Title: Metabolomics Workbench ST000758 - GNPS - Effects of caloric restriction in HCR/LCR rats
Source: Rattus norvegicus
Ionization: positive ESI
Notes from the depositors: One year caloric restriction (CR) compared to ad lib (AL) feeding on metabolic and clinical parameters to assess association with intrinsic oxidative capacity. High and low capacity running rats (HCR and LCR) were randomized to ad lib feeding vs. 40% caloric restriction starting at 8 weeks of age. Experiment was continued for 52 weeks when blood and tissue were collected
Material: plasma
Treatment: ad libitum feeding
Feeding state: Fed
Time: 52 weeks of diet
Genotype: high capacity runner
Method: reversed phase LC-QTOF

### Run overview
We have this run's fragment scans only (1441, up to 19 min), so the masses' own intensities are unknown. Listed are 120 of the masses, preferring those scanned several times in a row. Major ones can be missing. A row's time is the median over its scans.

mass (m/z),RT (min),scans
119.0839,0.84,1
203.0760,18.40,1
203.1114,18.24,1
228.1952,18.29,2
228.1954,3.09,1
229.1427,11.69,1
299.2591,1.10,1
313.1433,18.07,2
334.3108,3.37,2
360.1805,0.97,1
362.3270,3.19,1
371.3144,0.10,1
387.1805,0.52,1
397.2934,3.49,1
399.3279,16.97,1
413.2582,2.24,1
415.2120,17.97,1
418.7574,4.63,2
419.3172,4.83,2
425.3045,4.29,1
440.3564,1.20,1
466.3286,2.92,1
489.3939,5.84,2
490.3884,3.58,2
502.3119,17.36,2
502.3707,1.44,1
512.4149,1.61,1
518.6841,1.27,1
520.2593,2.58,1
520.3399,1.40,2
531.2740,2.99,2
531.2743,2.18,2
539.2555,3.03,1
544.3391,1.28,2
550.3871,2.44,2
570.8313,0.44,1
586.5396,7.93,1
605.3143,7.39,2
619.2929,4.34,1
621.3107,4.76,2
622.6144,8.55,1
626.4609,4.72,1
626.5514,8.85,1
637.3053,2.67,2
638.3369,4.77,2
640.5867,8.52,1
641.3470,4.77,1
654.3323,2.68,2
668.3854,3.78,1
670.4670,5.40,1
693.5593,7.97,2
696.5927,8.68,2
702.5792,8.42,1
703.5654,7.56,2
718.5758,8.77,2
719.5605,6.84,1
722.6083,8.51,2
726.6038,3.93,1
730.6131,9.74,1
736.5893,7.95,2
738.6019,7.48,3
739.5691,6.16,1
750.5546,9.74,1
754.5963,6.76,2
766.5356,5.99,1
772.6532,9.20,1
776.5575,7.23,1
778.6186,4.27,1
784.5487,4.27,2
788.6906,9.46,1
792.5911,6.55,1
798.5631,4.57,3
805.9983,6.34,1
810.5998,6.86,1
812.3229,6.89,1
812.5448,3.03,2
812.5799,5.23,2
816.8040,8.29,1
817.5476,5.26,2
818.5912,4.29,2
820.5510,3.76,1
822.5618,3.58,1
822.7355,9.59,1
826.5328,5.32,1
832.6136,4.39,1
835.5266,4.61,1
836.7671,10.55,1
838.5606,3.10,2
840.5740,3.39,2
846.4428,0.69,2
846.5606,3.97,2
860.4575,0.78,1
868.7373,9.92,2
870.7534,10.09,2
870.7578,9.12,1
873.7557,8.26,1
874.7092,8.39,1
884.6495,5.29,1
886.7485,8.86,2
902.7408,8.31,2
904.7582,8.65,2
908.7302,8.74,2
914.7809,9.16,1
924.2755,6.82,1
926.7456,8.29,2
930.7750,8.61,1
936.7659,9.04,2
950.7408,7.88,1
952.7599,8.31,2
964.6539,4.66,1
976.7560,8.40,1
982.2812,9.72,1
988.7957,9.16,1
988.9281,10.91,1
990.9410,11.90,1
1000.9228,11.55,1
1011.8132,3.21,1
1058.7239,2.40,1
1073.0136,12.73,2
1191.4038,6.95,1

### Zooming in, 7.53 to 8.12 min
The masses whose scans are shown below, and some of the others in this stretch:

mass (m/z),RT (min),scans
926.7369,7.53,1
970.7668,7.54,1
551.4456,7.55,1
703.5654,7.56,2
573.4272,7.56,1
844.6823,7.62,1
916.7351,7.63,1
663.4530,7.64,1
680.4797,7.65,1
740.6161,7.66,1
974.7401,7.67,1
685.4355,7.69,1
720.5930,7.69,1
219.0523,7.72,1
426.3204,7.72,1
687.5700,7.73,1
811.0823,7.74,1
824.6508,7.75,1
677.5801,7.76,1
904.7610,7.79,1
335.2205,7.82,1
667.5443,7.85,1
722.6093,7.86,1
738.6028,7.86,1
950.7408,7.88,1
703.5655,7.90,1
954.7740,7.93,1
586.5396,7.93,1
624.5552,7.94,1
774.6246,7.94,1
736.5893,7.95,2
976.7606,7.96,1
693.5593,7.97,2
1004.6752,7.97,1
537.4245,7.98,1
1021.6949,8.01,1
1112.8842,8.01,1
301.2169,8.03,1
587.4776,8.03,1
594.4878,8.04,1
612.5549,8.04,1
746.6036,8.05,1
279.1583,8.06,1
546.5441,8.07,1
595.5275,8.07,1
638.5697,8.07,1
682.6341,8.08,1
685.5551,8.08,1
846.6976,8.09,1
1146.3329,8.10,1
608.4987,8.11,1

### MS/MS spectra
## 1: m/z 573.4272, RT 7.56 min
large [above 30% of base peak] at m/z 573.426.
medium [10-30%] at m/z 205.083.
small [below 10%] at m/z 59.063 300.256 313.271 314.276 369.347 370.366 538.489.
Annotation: Best ion formula, uncertain: C37H58NaO3+. This ion alone may not settle the call. (p = 0.74).
Peaks:
205.083 C10H14NaO3+
573.426 C37H58NaO3+ (precursor)

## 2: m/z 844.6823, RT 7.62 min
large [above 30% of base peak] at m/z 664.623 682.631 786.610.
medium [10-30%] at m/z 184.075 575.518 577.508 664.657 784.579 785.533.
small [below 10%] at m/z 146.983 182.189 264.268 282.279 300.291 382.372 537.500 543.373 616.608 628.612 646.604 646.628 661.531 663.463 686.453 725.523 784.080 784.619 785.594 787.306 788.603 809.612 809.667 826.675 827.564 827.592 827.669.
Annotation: Composition C48H94NO10+; not identified further. A better scan would help confirm this.

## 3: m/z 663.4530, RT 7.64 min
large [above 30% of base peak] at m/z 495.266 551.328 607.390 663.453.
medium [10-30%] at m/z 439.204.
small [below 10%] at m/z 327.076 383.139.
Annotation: Putatively Tris(2,4-di-tert-butylphenyl)phosphate (C42H63O4P, [M+H]+): CC(C)(C)c1ccc(OP(=O)(Oc2ccc(C(C)(C)C)cc2C(C)(C)C)Oc2ccc(C(C)(C)C)cc2C(C)(C)C)c(C(C)(C)C)c1.
Peaks:
383.139 C22H24O4P+
439.204 C26H32O4P+
495.266 C30H40O4P+
551.328 C34H48O4P+
607.390 C38H56O4P+
663.453 C42H64O4P+ (precursor)

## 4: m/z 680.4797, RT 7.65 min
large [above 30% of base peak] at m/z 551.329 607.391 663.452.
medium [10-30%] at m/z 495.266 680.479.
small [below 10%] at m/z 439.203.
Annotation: Comes out with scan 3, and the two masses fit one molecule, C42H63O4P, as [M+H]+ there and [M+NH4]+ here. [M+NH4]+ of C42H63O4P; probably Tris(2,4-di-tert-butylphenyl)phosphate, CC(C)(C)c1ccc(OP(=O)(Oc2ccc(C(C)(C)C)cc2C(C)(C)C)Oc2ccc(C(C)(C)C)cc2C(C)(C)C)c(C(C)(C)C)c1 or a near isomer. (p = 0.78). Likely class: Organic phosphoric acids and derivatives.
Peaks:
439.203 C26H32O4P+
495.266 C30H40O4P+
551.329 C34H48O4P+
607.391 C38H56O4P+
663.452 C42H64O4P+
680.479 C42H67NO4P+ (precursor)
Ranked candidates for C42H63O4P [M+NH4]+:
Tris(2,4-di-tert-butylphenyl)phosphate, CC(C)(C)c1ccc(OP(=O)(Oc2ccc(C(C)(C)C)cc2C(C)(C)C)Oc2ccc(C(C)(C)C)cc2C(C)(C)C)c(C(C)(C)C)c1 0.36
tris(3,5-ditert-butylphenyl) phosphate, CC(C)(C)c1cc(OP(=O)(Oc2cc(C(C)(C)C)cc(C(C)(C)C)c2)Oc2cc(C(C)(C)C)cc(C(C)(C)C)c2)cc(C(C)(C)C)c1 0.04
none of these 0.60

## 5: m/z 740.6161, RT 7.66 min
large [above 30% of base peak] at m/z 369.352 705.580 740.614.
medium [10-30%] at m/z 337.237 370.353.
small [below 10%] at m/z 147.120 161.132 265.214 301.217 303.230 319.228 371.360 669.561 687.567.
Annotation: Ion C47H82NO5+, likely [M+NH4]+ of C47H78O5; structure open. (p = 0.78).
Peaks:
301.217 C20H29O2+
319.228 C20H31O3+
337.237 C20H33O4+
369.352 C27H45+
669.561 C47H73O2+
705.580 C47H77O4+
740.614 C47H82NO5+ (precursor)

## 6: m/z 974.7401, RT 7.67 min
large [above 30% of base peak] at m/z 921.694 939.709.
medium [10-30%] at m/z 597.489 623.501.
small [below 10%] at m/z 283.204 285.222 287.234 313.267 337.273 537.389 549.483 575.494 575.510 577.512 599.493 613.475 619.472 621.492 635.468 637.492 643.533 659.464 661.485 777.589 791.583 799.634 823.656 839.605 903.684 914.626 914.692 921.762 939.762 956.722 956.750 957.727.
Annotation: A weak lead: Hex2Cer 42:2;O2, C54H101NO13, [M+H]+. The selected precursor is its M+2 isotope peak. (p = 0.51)

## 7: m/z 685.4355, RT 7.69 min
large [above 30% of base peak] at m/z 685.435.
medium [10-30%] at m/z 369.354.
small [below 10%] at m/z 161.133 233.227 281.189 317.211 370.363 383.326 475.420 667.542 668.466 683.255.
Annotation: Comes out with scan 3, and together they fit one molecule, C42H63O4P, as [M+H]+ there and [M+Na]+ here. Tentatively Tris(2,4-di-tert-butylphenyl)phosphate, CC(C)(C)c1ccc(OP(=O)(Oc2ccc(C(C)(C)C)cc2C(C)(C)C)Oc2ccc(C(C)(C)C)cc2C(C)(C)C)c(C(C)(C)C)c1 (C42H63O4P, [M+Na]+). This ion alone may not settle the call. (p = 0.58).
Peaks:
161.133 C12H17+
369.354 C27H45+
685.435 C42H63NaO4P+ (precursor)

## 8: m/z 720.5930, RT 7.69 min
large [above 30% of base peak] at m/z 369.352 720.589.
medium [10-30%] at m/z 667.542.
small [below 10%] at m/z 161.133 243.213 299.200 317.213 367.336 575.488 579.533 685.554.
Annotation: Tentatively CCCCCC(O)C=CC1C(=O)C=CC1CC=CCCCC(=O)OC1CCC2(C)C(=CCC3C2CCC2(C)C(C(C)CCCC(C)C)CCC32)C1 (C47H74O4, [M+NH4]+). (p = 0.58).
Peaks:
369.352 C27H45+
579.533 C37H71O4+
685.554 C47H73O3+
720.589 C47H78NO4+ (precursor)
Ranked candidates for C47H74O4 [M+NH4]+:
CCCCCC(O)C=CC1C(=O)C=CC1CC=CCCCC(=O)OC1CCC2(C)C(=CCC3C2CCC2(C)C(C(C)CCCC(C)C)CCC32)C1 0.58
none of these 0.42

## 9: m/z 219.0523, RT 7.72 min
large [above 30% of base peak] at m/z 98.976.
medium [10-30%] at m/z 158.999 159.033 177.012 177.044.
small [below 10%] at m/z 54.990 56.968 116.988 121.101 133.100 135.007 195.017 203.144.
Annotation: Likely metal adduct ion. (p = 0.60)

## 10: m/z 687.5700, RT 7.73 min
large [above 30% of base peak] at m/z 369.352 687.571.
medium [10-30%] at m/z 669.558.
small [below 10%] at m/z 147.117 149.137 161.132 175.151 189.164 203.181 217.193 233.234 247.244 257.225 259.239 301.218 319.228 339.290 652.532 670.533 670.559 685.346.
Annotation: Appears at about the same time as scan 5, and the two masses fit one molecule, C47H78O5, as [M+NH4]+ there and [M+H-2H2O]+ here. So this ion is probably C47H75O3+.
Peaks:
147.117 C11H15+
301.218 C20H29O2+
319.228 C20H31O3+
369.352 C27H45+
687.571 C47H75O3+ (precursor)

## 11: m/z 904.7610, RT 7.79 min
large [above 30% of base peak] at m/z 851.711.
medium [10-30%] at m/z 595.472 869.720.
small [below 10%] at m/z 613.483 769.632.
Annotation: Best ion formula, uncertain: C55H102NO8+.
Peaks:
851.711 C55H95O6+
869.720 C55H97O7+

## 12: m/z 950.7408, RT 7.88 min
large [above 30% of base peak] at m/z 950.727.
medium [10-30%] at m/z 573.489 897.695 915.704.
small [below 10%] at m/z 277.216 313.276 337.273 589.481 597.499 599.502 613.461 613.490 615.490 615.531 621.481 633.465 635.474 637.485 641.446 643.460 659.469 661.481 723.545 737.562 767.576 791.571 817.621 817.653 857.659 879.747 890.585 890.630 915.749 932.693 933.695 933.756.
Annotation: Best ion formula, uncertain: C57H101NNaO8+. This ion alone may not settle the call. (p = 0.81).
Peaks:
277.216 C18H29O2+
573.489 C37H65O4+
597.499 C41H66NaO+
615.531 C38H72NaO4+
637.485 C41H65O5+
643.460 C39H63O7+
661.481 C41H66NaO5+

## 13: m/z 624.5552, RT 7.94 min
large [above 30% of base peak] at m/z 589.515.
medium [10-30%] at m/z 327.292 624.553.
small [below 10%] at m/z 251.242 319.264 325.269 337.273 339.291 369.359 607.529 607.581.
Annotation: Composition C38H74NO5+; not identified further. A better scan would help confirm this.

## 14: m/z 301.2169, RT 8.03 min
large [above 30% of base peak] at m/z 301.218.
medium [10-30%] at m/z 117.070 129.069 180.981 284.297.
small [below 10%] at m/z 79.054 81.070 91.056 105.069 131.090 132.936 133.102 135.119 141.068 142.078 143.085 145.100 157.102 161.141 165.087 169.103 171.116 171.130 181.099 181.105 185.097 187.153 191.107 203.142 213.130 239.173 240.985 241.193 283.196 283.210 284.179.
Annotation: Best ion formula, uncertain: C20H29O2+.

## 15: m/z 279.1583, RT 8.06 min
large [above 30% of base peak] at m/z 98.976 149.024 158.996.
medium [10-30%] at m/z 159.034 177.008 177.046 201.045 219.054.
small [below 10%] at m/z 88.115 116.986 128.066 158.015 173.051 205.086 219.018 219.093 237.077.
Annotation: Probably not a sample metabolite as such: calcium adduct ion, CaC10H27N2O4+. (p = 0.73)

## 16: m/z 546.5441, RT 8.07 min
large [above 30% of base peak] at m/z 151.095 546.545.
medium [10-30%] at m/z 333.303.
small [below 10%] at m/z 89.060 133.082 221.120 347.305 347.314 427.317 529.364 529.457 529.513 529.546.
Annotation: Best ion formula, uncertain: C33H72NO4+. A better scan would help confirm this.

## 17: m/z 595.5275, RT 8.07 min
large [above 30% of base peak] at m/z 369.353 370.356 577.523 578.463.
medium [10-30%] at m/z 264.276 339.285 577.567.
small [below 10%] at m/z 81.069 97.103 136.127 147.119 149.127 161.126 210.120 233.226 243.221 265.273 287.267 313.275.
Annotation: Best ion formula, uncertain: C37H71O5+. Some main peaks are unassigned, so the spectrum may be mixed.

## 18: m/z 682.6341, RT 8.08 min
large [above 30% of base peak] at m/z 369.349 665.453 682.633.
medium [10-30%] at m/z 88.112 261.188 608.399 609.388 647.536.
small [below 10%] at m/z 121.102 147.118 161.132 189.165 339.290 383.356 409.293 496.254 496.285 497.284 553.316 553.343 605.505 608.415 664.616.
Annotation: Best ion formula, uncertain: C42H84NO5+.

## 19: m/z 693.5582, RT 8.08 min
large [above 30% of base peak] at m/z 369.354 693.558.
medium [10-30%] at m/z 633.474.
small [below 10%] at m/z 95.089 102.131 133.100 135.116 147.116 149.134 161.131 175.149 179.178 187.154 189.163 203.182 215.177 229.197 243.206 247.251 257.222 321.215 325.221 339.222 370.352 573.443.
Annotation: Likely the lipid CE 20:5 (C47H74O2, [M+Na]+). (p = 0.81).
Peaks:
135.116 C10H15+
189.163 C14H21+
369.354 C27H45+
693.558 C47H74NaO2+ (precursor)

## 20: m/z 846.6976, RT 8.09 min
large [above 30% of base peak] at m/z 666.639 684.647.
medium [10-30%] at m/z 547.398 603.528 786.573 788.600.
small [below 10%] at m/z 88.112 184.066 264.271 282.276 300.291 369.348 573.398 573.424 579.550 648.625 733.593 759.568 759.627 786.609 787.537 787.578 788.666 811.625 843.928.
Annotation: Composition C48H96NO10+; not identified further.

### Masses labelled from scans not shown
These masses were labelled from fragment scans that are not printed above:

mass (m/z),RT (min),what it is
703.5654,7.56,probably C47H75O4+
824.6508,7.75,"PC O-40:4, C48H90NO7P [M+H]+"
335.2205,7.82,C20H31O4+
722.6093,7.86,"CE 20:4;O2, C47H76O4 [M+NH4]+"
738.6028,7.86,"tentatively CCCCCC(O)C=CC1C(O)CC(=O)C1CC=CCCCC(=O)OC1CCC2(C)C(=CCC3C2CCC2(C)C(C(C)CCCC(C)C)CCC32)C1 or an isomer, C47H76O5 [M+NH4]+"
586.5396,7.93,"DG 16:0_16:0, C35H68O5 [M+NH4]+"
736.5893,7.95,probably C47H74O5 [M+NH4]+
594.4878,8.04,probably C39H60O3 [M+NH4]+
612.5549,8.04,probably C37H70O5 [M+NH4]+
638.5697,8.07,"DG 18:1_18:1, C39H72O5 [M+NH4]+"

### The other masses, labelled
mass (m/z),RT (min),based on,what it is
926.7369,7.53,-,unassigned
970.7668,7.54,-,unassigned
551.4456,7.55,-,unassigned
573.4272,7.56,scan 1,tentatively C37H58NaO3+
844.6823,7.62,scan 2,probably C48H94NO10+
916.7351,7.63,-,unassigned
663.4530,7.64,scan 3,"putatively Tris(2,4-di-tert-butylphenyl)phosphate, C42H63O4P [M+H]+, usually a lab contaminant"
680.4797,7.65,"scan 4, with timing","probably [M+NH4]+ of the molecule that gives 663.4530 (putatively Tris(2,4-di-tert-butylphenyl)phosphate), usually a lab contaminant"
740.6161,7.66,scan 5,probably C47H78O5 [M+NH4]+
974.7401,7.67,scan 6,perhaps an isotope peak of C54H102NO13+
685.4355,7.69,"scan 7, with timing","probably [M+Na]+ of the molecule that gives 663.4530 (putatively Tris(2,4-di-tert-butylphenyl)phosphate), usually a lab contaminant"
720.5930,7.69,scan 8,"tentatively CCCCCC(O)C=CC1C(=O)C=CC1CC=CCCCC(=O)OC1CCC2(C)C(=CCC3C2CCC2(C)C(C(C)CCCC(C)C)CCC32)C1, C47H74O4 [M+NH4]+"
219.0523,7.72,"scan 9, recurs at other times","probably a metal adduct ion (perhaps background, or a peak's tail)"
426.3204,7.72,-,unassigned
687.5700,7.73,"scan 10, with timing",probably [M+H-2H2O]+ of the molecule that gives 740.6161 (C47H78O5)
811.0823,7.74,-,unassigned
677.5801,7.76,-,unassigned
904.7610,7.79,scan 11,tentatively C55H102NO8+
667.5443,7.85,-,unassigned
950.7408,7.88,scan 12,tentatively C57H101NNaO8+
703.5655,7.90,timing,probably [M+H-H2O]+ of the molecule that gives 738.6028 (C47H76O5)
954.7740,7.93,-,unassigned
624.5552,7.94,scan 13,probably C38H74NO5+
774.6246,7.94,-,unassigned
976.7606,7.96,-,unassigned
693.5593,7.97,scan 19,"likely CE 20:5, C47H74O2 [M+Na]+"
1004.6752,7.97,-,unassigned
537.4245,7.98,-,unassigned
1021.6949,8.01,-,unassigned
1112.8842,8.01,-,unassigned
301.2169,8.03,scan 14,tentatively C20H29O2+
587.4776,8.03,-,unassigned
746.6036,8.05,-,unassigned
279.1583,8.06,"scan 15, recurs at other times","probably a calcium adduct ion (perhaps background, or a peak's tail)"
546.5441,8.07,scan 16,tentatively C33H72NO4+
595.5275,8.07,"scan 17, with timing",probably [M+H]+ of the molecule that gives 612.5549 (C37H70O5)
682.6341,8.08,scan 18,tentatively C42H84NO5+
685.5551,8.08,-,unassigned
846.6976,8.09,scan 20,probably C48H96NO10+
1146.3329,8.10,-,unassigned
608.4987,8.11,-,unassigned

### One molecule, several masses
- At 7.64 min, 3 masses probably come from one molecule, putatively Tris(2,4-di-tert-butylphenyl)phosphate (C42H63O4P), usually a lab contaminant: 663.4530 [M+H]+, 685.4355 [M+Na]+ and 680.4797 [M+NH4]+.
- At 7.66 min, 2 masses probably come from one molecule, C47H78O5: 740.6161 [M+NH4]+ and 687.5700 [M+H-2H2O]+.
- At 7.86 min, 2 masses probably come from one molecule, tentatively CCCCCC(O)C=CC1C(O)CC(=O)C1CC=CCCCC(=O)OC1CCC2(C)C(=CCC3C2CCC2(C)C(C(C)CCCC(C)C)CCC32)C1 or an isomer (C47H76O5): 738.6028 [M+NH4]+ and 703.5655 [M+H-H2O]+.
- At 8.04 min, 2 masses probably come from one molecule, C37H70O5: 612.5549 [M+NH4]+ and 595.5275 [M+H]+.